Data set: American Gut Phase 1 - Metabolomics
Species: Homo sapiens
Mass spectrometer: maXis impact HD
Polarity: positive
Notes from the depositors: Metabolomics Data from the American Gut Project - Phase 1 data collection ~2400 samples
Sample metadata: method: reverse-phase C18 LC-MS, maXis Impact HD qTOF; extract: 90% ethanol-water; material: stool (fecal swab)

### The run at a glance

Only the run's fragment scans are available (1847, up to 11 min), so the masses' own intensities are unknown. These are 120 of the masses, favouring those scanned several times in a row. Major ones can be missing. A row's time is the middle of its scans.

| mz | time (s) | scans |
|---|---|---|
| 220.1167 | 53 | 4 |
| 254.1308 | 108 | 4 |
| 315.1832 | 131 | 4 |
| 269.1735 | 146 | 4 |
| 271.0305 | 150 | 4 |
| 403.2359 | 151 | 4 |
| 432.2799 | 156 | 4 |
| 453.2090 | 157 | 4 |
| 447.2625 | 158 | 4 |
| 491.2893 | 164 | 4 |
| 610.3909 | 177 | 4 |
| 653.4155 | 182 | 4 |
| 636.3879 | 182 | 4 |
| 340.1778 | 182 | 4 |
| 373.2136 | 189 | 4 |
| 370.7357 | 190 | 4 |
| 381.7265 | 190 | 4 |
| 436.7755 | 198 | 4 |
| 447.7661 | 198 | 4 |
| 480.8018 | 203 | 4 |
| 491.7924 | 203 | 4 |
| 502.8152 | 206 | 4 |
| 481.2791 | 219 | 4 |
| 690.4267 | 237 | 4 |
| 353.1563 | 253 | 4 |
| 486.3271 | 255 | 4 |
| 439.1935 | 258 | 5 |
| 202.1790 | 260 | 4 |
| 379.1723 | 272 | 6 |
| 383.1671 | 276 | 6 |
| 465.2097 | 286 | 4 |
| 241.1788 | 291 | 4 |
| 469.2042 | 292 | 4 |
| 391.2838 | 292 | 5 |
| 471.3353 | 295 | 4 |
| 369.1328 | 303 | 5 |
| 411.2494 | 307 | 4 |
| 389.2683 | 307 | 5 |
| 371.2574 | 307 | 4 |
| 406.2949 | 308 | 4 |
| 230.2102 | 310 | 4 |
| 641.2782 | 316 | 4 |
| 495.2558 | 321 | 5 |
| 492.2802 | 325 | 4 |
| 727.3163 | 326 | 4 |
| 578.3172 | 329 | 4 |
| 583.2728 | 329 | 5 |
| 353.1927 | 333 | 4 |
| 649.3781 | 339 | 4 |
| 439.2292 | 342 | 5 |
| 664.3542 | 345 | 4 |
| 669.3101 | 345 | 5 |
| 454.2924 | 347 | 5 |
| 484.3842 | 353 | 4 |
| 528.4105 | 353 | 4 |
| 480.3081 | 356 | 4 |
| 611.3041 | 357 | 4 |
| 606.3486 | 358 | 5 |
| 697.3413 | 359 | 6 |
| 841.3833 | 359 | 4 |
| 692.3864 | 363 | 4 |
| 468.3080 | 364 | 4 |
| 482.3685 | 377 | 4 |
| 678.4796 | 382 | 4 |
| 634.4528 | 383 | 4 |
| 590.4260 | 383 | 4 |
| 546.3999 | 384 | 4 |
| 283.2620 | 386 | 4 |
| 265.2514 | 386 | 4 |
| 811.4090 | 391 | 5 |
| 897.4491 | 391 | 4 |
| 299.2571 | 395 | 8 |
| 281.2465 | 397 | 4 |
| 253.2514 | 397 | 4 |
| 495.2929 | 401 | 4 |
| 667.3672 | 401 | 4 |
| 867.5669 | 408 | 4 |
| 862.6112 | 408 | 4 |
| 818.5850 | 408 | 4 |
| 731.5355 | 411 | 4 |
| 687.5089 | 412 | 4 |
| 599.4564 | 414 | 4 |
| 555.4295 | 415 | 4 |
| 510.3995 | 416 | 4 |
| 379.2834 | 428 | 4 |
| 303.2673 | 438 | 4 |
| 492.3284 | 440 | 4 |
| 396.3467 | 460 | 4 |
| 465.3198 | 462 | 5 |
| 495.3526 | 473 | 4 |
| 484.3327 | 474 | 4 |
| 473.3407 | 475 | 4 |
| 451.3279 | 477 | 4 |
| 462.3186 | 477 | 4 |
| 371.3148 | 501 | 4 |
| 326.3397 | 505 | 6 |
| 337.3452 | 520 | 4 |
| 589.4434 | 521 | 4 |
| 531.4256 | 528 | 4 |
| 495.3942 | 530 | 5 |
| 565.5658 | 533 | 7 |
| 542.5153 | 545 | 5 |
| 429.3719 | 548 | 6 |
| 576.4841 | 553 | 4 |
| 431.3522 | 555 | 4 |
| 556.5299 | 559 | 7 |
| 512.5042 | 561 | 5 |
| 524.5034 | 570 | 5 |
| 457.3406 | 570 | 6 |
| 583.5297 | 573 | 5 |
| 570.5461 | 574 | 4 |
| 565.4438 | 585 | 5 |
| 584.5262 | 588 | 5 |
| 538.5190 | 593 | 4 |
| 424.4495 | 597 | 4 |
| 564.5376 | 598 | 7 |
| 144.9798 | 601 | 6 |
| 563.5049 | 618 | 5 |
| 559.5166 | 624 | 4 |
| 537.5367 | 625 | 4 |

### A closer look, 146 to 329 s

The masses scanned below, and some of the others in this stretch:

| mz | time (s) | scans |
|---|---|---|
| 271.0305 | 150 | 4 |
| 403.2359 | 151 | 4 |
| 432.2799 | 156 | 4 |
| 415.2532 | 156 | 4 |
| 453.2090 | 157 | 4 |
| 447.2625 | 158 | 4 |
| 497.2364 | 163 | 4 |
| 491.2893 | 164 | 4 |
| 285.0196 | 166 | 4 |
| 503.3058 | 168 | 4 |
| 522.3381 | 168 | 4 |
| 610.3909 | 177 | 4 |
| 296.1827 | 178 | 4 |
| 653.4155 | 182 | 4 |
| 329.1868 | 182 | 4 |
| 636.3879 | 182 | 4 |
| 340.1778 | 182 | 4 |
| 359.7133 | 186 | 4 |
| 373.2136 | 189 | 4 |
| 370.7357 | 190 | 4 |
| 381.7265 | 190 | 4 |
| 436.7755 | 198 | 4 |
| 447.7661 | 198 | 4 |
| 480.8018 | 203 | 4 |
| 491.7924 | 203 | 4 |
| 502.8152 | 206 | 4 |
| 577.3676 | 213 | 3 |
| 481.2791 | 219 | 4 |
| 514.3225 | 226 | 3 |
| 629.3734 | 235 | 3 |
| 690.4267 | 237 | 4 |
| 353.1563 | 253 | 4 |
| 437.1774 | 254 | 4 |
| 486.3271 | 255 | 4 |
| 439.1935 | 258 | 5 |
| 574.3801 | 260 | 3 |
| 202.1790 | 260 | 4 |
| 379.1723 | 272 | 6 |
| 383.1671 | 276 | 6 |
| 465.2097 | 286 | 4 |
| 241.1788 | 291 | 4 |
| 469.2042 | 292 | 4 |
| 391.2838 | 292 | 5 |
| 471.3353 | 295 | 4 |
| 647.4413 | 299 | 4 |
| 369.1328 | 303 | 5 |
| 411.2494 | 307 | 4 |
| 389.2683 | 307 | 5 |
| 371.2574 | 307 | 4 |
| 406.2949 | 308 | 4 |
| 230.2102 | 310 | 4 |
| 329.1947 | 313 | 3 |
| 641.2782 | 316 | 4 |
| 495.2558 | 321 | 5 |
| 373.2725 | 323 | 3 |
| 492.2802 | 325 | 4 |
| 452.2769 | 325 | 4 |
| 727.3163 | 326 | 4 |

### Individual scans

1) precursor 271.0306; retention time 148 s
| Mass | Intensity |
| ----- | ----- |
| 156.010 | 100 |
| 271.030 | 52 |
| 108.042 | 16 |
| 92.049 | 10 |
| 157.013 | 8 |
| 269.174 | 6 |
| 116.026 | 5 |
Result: sulfamethizole, C9H10N4O2S2, [M+H]+, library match (level 2). SMILES Cc1nnc(NS(=O)(=O)c2ccc(N)cc2)s1. Class: Benzene and substituted derivatives.
Peak assignments: 271.030 = C9H11N4O2S2+ precursor; 156.010 = C4H4N4OS+•; 108.042 = C4H4N4+•; 92.049 = C6H6N+

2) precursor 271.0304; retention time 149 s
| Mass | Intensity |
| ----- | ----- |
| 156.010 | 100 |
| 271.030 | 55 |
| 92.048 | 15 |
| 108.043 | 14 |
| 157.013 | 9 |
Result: Neutral formula C9H10N4O2S2 ([M+H]+); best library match sulfamethizole, SMILES c1(C)nnc(NS(=O)(=O)c2ccc(N)cc2)s1. Belongs to Benzenoids > Benzene and substituted derivatives.
Peak assignments: 271.030 = C9H11N4O2S2+ precursor; 156.010 = C4H4N4OS+•; 108.043 = C4H4N4+•

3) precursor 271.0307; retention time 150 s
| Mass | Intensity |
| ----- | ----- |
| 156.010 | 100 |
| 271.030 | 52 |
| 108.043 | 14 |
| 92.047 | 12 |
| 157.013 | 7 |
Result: [M+H]+ of sulfamethizole (C9H10N4O2S2); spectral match. Cc1nnc(NS(=O)(=O)c2ccc(N)cc2)s1 Isomers are not excluded. Belongs to Benzenoids / Benzene and substituted derivatives.
Peak assignments: 271.030 = C9H11N4O2S2+ precursor; 156.010 = C4H4N4OS+•; 108.043 = C4H4N4+•

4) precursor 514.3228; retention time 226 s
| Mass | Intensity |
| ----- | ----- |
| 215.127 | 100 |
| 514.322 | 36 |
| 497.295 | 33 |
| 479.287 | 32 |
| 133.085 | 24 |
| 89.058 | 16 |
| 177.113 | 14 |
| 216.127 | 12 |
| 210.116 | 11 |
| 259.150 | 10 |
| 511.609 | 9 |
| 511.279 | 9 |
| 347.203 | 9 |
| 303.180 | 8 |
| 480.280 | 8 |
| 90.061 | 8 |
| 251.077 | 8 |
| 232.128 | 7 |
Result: Ion C23H48NO11+, likely [M+NH4]+ of C23H44O11; structure open.
Peak assignments: 514.322 = C23H48NO11+ precursor; 497.295 = C23H45O11+ (loss of NH3); 480.280 = C22H42NO10+; 479.287 = C23H43O10+ (loss of H2O + NH3); 251.077 = C9H15O8+; 215.127 = C11H19O4+; 177.113 = C8H17O4+
Chance of each structure for C23H44O11 [M+NH4]+: O=C(O)CCCCCCCC(=O)OCCOCCOCCOCCOCCOCCOCCO (in silico) 20%; something else 80%

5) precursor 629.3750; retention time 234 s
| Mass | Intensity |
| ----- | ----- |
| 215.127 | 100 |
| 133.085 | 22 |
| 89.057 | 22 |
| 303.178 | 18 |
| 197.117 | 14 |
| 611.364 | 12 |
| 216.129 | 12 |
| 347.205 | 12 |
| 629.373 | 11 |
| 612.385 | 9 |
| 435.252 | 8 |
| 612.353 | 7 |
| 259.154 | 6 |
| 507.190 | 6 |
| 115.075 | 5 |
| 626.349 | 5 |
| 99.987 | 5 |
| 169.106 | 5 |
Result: Ion C29H57O14+, likely [M+H]+ of C29H56O14; structure open.
Peak assignments: 629.373 = C29H57O14+ precursor; 611.364 = C29H55O13+ (loss of H2O); 347.205 = C17H31O7+; 259.154 = C13H23O5+; 215.127 = C11H19O4+; 197.117 = C11H17O3+; 115.075 = C6H11O2+
Chance of each structure for C29H56O14 [M+H]+: O=C(O)CCCCCCCC(=O)OCCOCCOCCOCCOCCOCCOCCOCCOCCOCCO (in silico) 20%; something else 80%

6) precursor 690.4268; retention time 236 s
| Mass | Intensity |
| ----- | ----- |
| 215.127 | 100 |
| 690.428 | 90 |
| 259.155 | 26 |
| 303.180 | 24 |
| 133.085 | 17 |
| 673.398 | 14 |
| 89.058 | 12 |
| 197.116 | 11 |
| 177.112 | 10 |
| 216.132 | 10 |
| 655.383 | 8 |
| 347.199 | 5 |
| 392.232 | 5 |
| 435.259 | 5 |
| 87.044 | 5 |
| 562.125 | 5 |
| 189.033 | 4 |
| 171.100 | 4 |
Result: Ion C31H64NO15+, likely [M+NH4]+ of C31H60O15; structure open.
Peak assignments: 690.428 = C31H64NO15+ precursor; 673.398 = C31H61O15+ (loss of NH3); 347.199 = C24H27O2+; 303.180 = C15H27O6+; 259.155 = C13H23O5+; 215.127 = C11H19O4+; 197.116 = C11H17O3+; 177.112 = C8H17O4+; 87.044 = C4H7O2+
Chance of each structure for C31H60O15 [M+NH4]+: O=C(O)CCCCCCCC(=O)OCCOCCOCCOCCOCCOCCOCCOCCOCCOCCOCCO (in silico) 19%; something else 81%

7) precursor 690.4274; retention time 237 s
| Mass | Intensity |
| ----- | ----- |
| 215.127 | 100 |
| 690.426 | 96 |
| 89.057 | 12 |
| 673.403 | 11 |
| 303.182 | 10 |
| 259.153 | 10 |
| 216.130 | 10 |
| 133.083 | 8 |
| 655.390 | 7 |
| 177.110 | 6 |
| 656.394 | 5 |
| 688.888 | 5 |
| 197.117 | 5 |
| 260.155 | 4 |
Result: Ion C31H64NO15+, likely [M+NH4]+ of C31H60O15; structure open.
Peak assignments: 690.426 = C31H64NO15+ precursor; 673.403 = C31H61O15+ (loss of NH3); 655.390 = C31H59O14+ (loss of H2O + NH3); 303.182 = C18H25NO3+•; 259.153 = C13H23O5+; 215.127 = C11H19O4+; 197.117 = C11H17O3+
Chance of each structure for C31H60O15 [M+NH4]+: O=C(O)CCCCCCCC(=O)OCCOCCOCCOCCOCCOCCOCCOCCOCCOCCOCCO (in silico) 19%; something else 81%

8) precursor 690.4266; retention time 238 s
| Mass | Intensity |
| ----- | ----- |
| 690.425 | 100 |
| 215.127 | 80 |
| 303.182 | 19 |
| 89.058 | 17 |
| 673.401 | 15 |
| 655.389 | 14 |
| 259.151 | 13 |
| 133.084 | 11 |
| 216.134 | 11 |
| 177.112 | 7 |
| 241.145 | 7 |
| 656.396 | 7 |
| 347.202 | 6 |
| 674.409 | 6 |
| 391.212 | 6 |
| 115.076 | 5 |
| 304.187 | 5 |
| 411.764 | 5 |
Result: The ion is C31H64NO15+.
Peak assignments: 690.425 = C31H64NO15+ precursor; 673.401 = C31H61O15+ (loss of NH3); 655.389 = C31H59O14+ (loss of H2O + NH3); 303.182 = C18H25NO3+•; 215.127 = C11H19O4+; 177.112 = C8H17O4+

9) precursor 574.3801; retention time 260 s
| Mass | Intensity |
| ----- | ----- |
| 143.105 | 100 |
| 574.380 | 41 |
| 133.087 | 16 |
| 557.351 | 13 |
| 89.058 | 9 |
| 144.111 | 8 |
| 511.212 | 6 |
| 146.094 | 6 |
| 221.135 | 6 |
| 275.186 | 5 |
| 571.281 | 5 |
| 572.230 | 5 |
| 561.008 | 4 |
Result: The ion is C26H56NO12+.
Peak assignments: 574.380 = C26H56NO12+ precursor; 557.351 = C26H53O12+ (loss of NH3); 275.186 = C14H27O5+; 143.105 = C8H15O2+

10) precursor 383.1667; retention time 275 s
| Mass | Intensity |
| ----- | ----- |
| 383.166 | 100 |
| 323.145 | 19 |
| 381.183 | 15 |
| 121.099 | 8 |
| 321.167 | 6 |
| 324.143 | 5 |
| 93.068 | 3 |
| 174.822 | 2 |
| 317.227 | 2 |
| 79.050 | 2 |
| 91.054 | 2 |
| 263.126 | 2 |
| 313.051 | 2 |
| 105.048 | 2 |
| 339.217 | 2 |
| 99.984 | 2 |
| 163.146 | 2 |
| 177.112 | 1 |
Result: Ion C17H28NaO8+, likely [M+Na]+ of C17H28O8; structure open. Class: Carboxylic acids and derivatives.
Peak assignments: 383.166 = C17H28NaO8+ precursor; 323.145 = C15H24NaO6+ (loss of C2H4O2); 321.167 = C16H26NaO5+ (loss of CH2O3); 177.112 = C8H17O4+; 91.054 = C7H7+

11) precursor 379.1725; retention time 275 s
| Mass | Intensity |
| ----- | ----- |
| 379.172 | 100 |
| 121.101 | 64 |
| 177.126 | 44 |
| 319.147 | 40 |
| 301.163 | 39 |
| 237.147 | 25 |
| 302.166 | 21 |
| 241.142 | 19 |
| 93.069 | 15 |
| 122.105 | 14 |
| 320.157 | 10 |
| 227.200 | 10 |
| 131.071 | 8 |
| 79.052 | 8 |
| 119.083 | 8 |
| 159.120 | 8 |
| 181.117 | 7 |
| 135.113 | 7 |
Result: Ion C18H28NaO7+, likely [M+Na]+ of C18H28O7; structure open. Class: Carboxylic acids and derivatives.
Peak assignments: 379.172 = C18H28NaO7+ precursor; 320.157 = C16H25NaO5+•; 241.142 = C13H21O4+; 237.147 = C14H21O3+; 227.200 = C14H27O2+; 177.126 = C12H17O+; 131.071 = C6H11O3+; 121.101 = C9H13+; 93.069 = C7H9+

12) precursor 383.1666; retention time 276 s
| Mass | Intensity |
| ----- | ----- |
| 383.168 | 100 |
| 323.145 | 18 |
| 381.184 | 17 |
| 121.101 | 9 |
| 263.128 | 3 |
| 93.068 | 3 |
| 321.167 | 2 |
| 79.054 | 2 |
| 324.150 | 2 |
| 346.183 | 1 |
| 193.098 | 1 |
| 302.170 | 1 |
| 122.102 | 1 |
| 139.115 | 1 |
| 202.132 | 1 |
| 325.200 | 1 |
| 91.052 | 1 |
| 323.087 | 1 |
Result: Ion C17H28NaO8+, likely [M+Na]+ of C17H28O8; structure open. Class: Carboxylic acids and derivatives.
Peak assignments: 383.168 = C17H28NaO8+ precursor; 323.145 = C15H24NaO6+ (loss of C2H4O2); 321.167 = C16H26NaO5+ (loss of CH2O3); 263.128 = C15H19O4+; 121.101 = C9H13+; 79.054 = C6H7+

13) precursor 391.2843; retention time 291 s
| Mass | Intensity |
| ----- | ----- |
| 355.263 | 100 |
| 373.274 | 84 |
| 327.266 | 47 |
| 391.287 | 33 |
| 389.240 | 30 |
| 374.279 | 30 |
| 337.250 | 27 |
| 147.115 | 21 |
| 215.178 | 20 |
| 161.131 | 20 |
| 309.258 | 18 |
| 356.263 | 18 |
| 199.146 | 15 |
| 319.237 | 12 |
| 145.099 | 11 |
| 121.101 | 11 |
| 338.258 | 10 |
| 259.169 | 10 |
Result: Tentative: 12-Ketolithocholic acid (C24H38O4, [M+H]+), CC(CCC(=O)O)C1CCC2C3CCC4CC(O)CCC4(C)C3CC(=O)C12C, or a close isomer. Belongs to Lipids and lipid-like molecules / Steroids and steroid derivatives.
Peak assignments: 391.287 = C24H39O4+ precursor; 373.274 = C24H37O3+ (loss of H2O); 355.263 = C24H35O2+ (loss of 2 H2O); 337.250 = C24H33O+ (loss of 3 H2O); 327.266 = C23H35O+ (loss of CH2O2 + H2O); 309.258 = C23H33+; 259.169 = C17H23O2+; 215.178 = C16H23+; 121.101 = C9H13+

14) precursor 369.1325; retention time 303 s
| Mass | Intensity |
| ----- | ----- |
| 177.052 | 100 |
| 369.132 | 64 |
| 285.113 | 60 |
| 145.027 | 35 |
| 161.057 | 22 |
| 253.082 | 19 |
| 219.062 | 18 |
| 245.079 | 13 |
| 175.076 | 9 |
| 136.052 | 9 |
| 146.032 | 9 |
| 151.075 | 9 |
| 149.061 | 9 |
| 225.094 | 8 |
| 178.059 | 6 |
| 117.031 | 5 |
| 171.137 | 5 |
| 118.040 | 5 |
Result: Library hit: curcumin; C21H20O6; [M+H]+; COc1cc(C=CC(=O)CC(=O)C=Cc2ccc(O)c(OC)c2)ccc1O. The spectrum does not separate it from COc1cc(C=CC(=O)C=C(O)C=Cc2ccc(O)c(OC)c2)ccc1O. Class: Diarylheptanoids.
Peak assignments: 369.132 = C21H21O6+ precursor; 285.113 = C17H17O4+ (loss of C4H4O2); 245.079 = C14H13O4+; 175.076 = C11H11O2+; 151.075 = C9H11O2+

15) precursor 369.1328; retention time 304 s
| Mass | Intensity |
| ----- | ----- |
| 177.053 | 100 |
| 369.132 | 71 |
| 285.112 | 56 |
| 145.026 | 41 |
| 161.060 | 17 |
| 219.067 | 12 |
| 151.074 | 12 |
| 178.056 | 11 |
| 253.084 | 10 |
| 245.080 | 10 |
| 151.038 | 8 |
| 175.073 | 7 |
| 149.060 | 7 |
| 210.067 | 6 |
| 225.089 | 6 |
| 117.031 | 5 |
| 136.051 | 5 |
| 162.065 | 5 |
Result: [M+H]+, C21H20O6, c1cc(O)c(OC)cc1C=CC(=O)CC(=O)C=Cc1ccc(O)c(OC)c1, curcumin [level 2] Alternative with the same formula: COc1cc(C=CC(=O)C=C(O)C=Cc2ccc(O)c(OC)c2)ccc1O. (Phenylpropanoids and polyketides > Diarylheptanoids).
Peak assignments: 369.132 = C21H21O6+ precursor; 285.112 = C17H17O4+ (loss of C4H4O2); 253.084 = C16H13O3+; 245.080 = C14H13O4+; 161.060 = C10H9O2+; 151.038 = C8H7O3+; 149.060 = C9H9O2+

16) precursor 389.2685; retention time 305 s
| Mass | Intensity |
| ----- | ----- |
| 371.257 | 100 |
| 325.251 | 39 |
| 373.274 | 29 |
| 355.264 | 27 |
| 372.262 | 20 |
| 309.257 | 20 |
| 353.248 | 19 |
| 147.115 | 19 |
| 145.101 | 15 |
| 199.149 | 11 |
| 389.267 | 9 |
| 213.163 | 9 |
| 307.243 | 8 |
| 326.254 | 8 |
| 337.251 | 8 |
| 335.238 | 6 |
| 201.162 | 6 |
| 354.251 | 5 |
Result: The ion is C24H37O4+. Class: Steroids and steroid derivatives. Possibly formed in the source.
Peak assignments: 389.267 = C24H37O4+ precursor; 371.257 = C24H35O3+ (loss of H2O); 353.248 = C24H33O2+ (loss of 2 H2O); 335.238 = C24H31O+ (loss of 3 H2O); 325.251 = C23H33O+ (loss of CH2O2 + H2O); 309.257 = C23H33+ (loss of CH4O4); 307.243 = C23H31+; 213.163 = C16H21+; 145.101 = C11H13+

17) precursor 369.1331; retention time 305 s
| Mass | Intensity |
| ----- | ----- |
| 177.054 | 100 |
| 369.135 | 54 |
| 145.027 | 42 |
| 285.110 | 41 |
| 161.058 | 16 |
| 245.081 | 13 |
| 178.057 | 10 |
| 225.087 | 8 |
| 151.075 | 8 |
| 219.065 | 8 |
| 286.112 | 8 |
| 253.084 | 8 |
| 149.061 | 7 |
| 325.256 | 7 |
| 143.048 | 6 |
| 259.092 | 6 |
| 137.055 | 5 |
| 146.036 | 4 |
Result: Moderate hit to curcumin, COc1cc(C=CC(=O)CC(=O)C=Cc2ccc(O)c(OC)c2)ccc1O; C21H20O6 as [M+H]+. The formula is firmer than the structure. Could also be COc1cc(C=CC(=O)C=C(O)C=Cc2ccc(O)c(OC)c2)ccc1O. Belongs to Phenylpropanoids and polyketides > Diarylheptanoids.
Peak assignments: 369.135 = C21H21O6+ precursor; 285.110 = C17H17O4+ (loss of C4H4O2); 253.084 = C16H13O3+; 245.081 = C14H13O4+; 219.065 = C12H11O4+; 177.054 = C10H9O3+; 161.058 = C10H9O2+; 151.075 = C9H11O2+; 145.027 = C9H5O2+

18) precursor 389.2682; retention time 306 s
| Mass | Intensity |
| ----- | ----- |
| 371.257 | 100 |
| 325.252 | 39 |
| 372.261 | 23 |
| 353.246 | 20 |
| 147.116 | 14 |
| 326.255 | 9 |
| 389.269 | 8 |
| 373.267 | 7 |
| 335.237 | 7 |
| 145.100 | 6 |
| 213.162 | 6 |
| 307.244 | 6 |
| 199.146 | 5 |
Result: The ion is C24H37O4+. Class: Steroids and steroid derivatives.
Peak assignments: 389.269 = C24H37O4+ precursor; 371.257 = C24H35O3+ (loss of H2O); 353.246 = C24H33O2+ (loss of 2 H2O); 335.237 = C24H31O+ (loss of 3 H2O); 325.252 = C23H33O+ (loss of CH2O2 + H2O); 147.116 = C11H15+

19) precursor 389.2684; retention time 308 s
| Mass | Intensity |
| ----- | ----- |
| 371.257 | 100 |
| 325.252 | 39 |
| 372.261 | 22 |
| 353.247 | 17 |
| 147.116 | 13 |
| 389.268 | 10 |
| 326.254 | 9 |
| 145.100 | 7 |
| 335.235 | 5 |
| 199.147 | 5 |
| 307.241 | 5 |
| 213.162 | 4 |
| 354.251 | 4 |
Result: The ion is C24H37O4+. Class: Steroids and steroid derivatives.
Peak assignments: 389.268 = C24H37O4+ precursor; 371.257 = C24H35O3+ (loss of H2O); 353.247 = C24H33O2+ (loss of 2 H2O); 335.235 = C24H31O+ (loss of 3 H2O); 325.252 = C23H33O+ (loss of CH2O2 + H2O); 307.241 = C23H31+; 199.147 = C15H19+; 147.116 = C11H15+; 145.100 = C11H13+

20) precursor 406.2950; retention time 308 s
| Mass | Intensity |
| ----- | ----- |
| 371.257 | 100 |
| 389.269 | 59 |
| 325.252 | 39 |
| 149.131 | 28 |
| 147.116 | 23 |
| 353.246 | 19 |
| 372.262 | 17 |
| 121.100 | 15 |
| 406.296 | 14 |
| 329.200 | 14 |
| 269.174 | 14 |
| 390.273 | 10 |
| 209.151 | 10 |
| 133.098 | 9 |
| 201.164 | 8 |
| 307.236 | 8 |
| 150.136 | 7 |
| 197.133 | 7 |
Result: The ion is C24H40NO4+. Class: Steroids and steroid derivatives.
Peak assignments: 406.296 = C24H40NO4+ precursor; 389.269 = C24H37O4+ (loss of NH3); 371.257 = C24H35O3+ (loss of H2O + NH3); 353.246 = C24H33O2+ (loss of 2 H2O + NH3); 325.252 = C23H33O+; 269.174 = C15H25O4+; 201.164 = C15H21+; 197.133 = C15H17+; 149.131 = C11H17+; 147.116 = C11H15+; 121.100 = C9H13+

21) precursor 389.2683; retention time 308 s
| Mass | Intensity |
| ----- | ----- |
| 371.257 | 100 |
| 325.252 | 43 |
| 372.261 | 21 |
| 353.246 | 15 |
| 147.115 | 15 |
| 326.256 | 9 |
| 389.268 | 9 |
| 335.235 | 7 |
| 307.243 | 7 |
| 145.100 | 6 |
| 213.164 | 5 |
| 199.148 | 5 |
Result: The ion is C24H37O4+. Class: Steroids and steroid derivatives.
Peak assignments: 389.268 = C24H37O4+ precursor; 371.257 = C24H35O3+ (loss of H2O); 353.246 = C24H33O2+ (loss of 2 H2O); 335.235 = C24H31O+ (loss of 3 H2O); 325.252 = C23H33O+ (loss of CH2O2 + H2O); 307.243 = C23H31+; 213.164 = C16H21+; 199.148 = C15H19+; 145.100 = C11H13+

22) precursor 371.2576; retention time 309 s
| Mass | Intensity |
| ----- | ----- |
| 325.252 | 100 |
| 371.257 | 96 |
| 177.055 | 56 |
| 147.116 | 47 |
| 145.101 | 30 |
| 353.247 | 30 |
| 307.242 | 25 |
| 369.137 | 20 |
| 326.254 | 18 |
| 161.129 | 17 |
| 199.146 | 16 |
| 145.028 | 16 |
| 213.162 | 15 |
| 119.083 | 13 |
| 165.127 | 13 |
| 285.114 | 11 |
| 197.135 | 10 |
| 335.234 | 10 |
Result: The ion is C24H35O3+. Class: Steroids and steroid derivatives. Possibly formed in the source.
Peak assignments: 371.257 = C24H35O3+ precursor; 353.247 = C24H33O2+ (loss of H2O); 325.252 = C23H33O+ (loss of CH2O2); 307.242 = C23H31+ (loss of CH2O2 + H2O); 213.162 = C16H21+; 177.055 = C10H9O3+; 165.127 = C11H17O+; 147.116 = C11H15+; 145.101 = C11H13+; 145.028 = C9H5O2+

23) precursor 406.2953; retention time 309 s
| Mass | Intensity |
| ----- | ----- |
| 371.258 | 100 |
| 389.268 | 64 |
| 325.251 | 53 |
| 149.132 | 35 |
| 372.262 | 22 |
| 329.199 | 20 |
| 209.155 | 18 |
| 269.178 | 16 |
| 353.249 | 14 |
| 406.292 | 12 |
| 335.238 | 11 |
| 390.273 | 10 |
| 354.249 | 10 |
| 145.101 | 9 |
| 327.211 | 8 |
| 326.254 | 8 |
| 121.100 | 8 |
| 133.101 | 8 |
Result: Ion C24H40NO4+, likely [M+NH4]+ of C24H36O4; structure open. Class: Steroids and steroid derivatives.
Peak assignments: 406.292 = C24H40NO4+ precursor; 389.268 = C24H37O4+ (loss of NH3); 371.258 = C24H35O3+ (loss of H2O + NH3); 335.238 = C24H31O+; 325.251 = C23H33O+; 149.132 = C11H17+; 145.101 = C11H13+; 133.101 = C10H13+; 121.100 = C9H13+
Chance of each structure for C24H36O4 [M+NH4]+: 3,12-Diketocholanic acid, CC(CCC(=O)O)C1CCC2C3CCC4CC(=O)CCC4(C)C3CC(=O)C12C 40%; 3,7-Diketocholanic acid, CC(CCC(=O)O)C1CCC2C3C(=O)CC4CC(=O)CCC4(C)C3CCC12C 3%; something else 57%

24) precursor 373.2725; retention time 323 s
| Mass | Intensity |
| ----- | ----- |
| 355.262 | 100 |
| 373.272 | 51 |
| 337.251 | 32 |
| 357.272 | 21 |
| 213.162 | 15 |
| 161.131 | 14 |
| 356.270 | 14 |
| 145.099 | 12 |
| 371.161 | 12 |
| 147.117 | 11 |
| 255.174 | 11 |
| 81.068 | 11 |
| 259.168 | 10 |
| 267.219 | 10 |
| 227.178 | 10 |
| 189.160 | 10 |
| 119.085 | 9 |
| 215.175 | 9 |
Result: The ion is C24H37O3+. Class: Steroids and steroid derivatives.
Peak assignments: 373.272 = C24H37O3+ precursor; 356.270 = C24H36O2+•; 355.262 = C24H35O2+ (loss of H2O); 337.251 = C24H33O+ (loss of 2 H2O); 259.168 = C17H23O2+; 255.174 = C18H23O+; 227.178 = C17H23+; 147.117 = C11H15+; 119.085 = C9H11+

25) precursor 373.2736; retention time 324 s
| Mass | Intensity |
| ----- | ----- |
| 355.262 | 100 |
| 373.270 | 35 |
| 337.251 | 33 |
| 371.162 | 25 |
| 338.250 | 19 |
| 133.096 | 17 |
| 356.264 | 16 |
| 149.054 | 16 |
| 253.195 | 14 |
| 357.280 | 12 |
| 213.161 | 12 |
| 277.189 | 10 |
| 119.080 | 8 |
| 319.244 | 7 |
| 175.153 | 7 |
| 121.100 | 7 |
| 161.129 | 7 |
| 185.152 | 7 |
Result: The ion is C24H37O3+. Class: Steroids and steroid derivatives.
Peak assignments: 373.270 = C24H37O3+ precursor; 355.262 = C24H35O2+ (loss of H2O); 337.251 = C24H33O+ (loss of 2 H2O); 253.195 = C19H25+; 121.100 = C9H13+

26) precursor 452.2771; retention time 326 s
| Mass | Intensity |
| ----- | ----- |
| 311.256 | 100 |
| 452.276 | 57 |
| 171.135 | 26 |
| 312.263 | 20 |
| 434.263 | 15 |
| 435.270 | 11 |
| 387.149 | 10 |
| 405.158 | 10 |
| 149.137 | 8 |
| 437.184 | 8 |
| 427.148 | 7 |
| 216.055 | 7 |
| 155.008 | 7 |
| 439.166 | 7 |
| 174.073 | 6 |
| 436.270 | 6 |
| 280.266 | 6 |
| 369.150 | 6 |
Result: LPE 16:1, C21H42NO7P, [M+H]+; lysophosphatidylethanolamine by its class-specific fragments.
Peak assignments: 452.276 = C21H43NO7P+ precursor; 434.263 = C21H41NO6P+ (loss of H2O); 311.256 = C19H35O3+

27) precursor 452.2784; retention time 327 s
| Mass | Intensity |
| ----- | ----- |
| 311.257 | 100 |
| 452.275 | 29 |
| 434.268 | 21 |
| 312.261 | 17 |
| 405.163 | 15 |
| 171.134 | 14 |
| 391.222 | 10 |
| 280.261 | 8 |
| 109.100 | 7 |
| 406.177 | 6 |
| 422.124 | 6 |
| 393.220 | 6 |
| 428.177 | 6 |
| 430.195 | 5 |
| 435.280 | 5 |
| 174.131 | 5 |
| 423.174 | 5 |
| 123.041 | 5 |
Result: [M+H]+ of LPE 16:1, C21H42NO7P (rule-based lipid annotation).
Peak assignments: 452.275 = C21H43NO7P+ precursor; 434.268 = C21H41NO6P+ (loss of H2O); 391.222 = C19H36O6P+ (loss of C2H7NO); 311.257 = C19H35O3+; 280.261 = C18H34NO+

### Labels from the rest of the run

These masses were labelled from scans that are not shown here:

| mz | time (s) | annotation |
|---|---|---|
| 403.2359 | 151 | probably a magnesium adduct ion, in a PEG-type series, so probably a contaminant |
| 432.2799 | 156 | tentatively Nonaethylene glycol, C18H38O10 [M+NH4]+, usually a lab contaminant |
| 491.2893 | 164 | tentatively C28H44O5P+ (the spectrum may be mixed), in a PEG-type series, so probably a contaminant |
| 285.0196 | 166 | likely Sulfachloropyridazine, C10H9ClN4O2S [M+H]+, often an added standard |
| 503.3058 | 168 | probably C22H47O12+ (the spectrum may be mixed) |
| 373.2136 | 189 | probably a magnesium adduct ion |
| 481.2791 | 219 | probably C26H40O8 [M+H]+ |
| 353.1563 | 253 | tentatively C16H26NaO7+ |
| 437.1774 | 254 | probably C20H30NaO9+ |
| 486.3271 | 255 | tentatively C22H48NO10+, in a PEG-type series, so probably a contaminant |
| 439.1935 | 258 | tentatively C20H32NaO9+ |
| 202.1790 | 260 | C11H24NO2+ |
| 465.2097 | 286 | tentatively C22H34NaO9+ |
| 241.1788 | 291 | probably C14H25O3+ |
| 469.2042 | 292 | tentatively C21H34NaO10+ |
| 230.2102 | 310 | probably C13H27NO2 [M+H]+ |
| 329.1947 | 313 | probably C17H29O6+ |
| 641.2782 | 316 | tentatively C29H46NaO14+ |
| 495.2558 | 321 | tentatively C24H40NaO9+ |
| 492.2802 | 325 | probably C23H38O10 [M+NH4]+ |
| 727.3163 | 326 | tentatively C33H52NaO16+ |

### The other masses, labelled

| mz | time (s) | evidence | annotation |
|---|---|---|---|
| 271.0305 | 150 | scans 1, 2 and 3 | putatively sulfamethizole, C9H10N4O2S2 [M+H]+, often an added standard |
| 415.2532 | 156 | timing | probably [M+H]+ of the molecule that gives 432.2799 (tentatively Nonaethylene glycol), usually a lab contaminant |
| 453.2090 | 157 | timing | probably [M+K]+ of the molecule that gives 432.2799 (tentatively Nonaethylene glycol), usually a lab contaminant |
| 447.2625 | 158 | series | probably a PEG-type polymer or detergent, one of a series 44.026 Da apart in neutral mass |
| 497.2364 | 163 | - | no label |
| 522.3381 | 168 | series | probably a PEG-type polymer or detergent, one of a series 44.026 Da apart in neutral mass |
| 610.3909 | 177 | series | probably a PEG-type polymer or detergent, one of a series 44.026 Da apart in neutral mass |
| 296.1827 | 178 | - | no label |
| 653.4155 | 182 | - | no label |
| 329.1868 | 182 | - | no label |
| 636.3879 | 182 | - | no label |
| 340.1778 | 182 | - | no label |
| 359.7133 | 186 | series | probably a PEG-type polymer or detergent, one of a series 44.026 Da apart in neutral mass |
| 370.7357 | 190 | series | probably a PEG-type polymer or detergent, one of a series 44.026 Da apart in neutral mass |
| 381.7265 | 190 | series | probably a PEG-type polymer or detergent, one of a series 44.026 Da apart in neutral mass |
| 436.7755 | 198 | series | probably a PEG-type polymer or detergent, one of a series 44.026 Da apart in neutral mass |
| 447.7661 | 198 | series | probably a PEG-type polymer or detergent, one of a series 44.026 Da apart in neutral mass |
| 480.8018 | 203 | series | probably a PEG-type polymer or detergent, one of a series 44.026 Da apart in neutral mass |
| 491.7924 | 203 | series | probably a PEG-type polymer or detergent, one of a series 44.026 Da apart in neutral mass |
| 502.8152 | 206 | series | probably a PEG-type polymer or detergent, one of a series 44.026 Da apart in neutral mass |
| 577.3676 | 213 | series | probably a PEG-type polymer or detergent, one of a series 44.026 Da apart in neutral mass |
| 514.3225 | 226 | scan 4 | probably C23H44O11 [M+NH4]+ |
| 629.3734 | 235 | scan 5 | probably C29H56O14 [M+H]+, in a PEG-type series, so probably a contaminant |
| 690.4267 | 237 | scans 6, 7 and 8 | probably C31H60O15 [M+NH4]+, in a PEG-type series, so probably a contaminant |
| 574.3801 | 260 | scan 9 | C26H56NO12+, in a PEG-type series, so probably a contaminant |
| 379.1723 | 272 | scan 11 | probably C18H28O7 [M+Na]+ |
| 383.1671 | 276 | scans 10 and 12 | probably C17H28O8 [M+Na]+ |
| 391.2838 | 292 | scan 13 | tentatively 12-Ketolithocholic acid or an isomer, C24H38O4 [M+H]+ |
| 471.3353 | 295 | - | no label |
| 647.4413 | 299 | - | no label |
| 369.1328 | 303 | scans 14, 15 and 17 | putatively curcumin or an isomer, C21H20O6 [M+H]+ |
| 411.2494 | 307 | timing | probably [M+Na]+ of the molecule that gives 406.2949 (C24H36O4) |
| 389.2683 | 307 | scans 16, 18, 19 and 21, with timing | probably [M+H]+ of the molecule that gives 406.2949 (C24H36O4) |
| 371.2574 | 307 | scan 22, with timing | probably [M+H-H2O]+ of the molecule that gives 406.2949 (C24H36O4) |
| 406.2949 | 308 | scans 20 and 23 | probably C24H36O4 [M+NH4]+ |
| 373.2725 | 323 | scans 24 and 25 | C24H37O3+ |
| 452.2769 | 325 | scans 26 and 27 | LPE 16:1, C21H42NO7P [M+H]+ |

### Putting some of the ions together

- At 156 s, 3 masses probably come from one molecule, tentatively Nonaethylene glycol (C18H38O10), usually a lab contaminant: 432.2799 [M+NH4]+, 415.2532 [M+H]+ and 453.2090 [M+K]+.
- At 308 s, 4 masses probably come from one molecule, C24H36O4: 406.2949 [M+NH4]+, 389.2683 [M+H]+, 411.2494 [M+Na]+ and 371.2574 [M+H-H2O]+.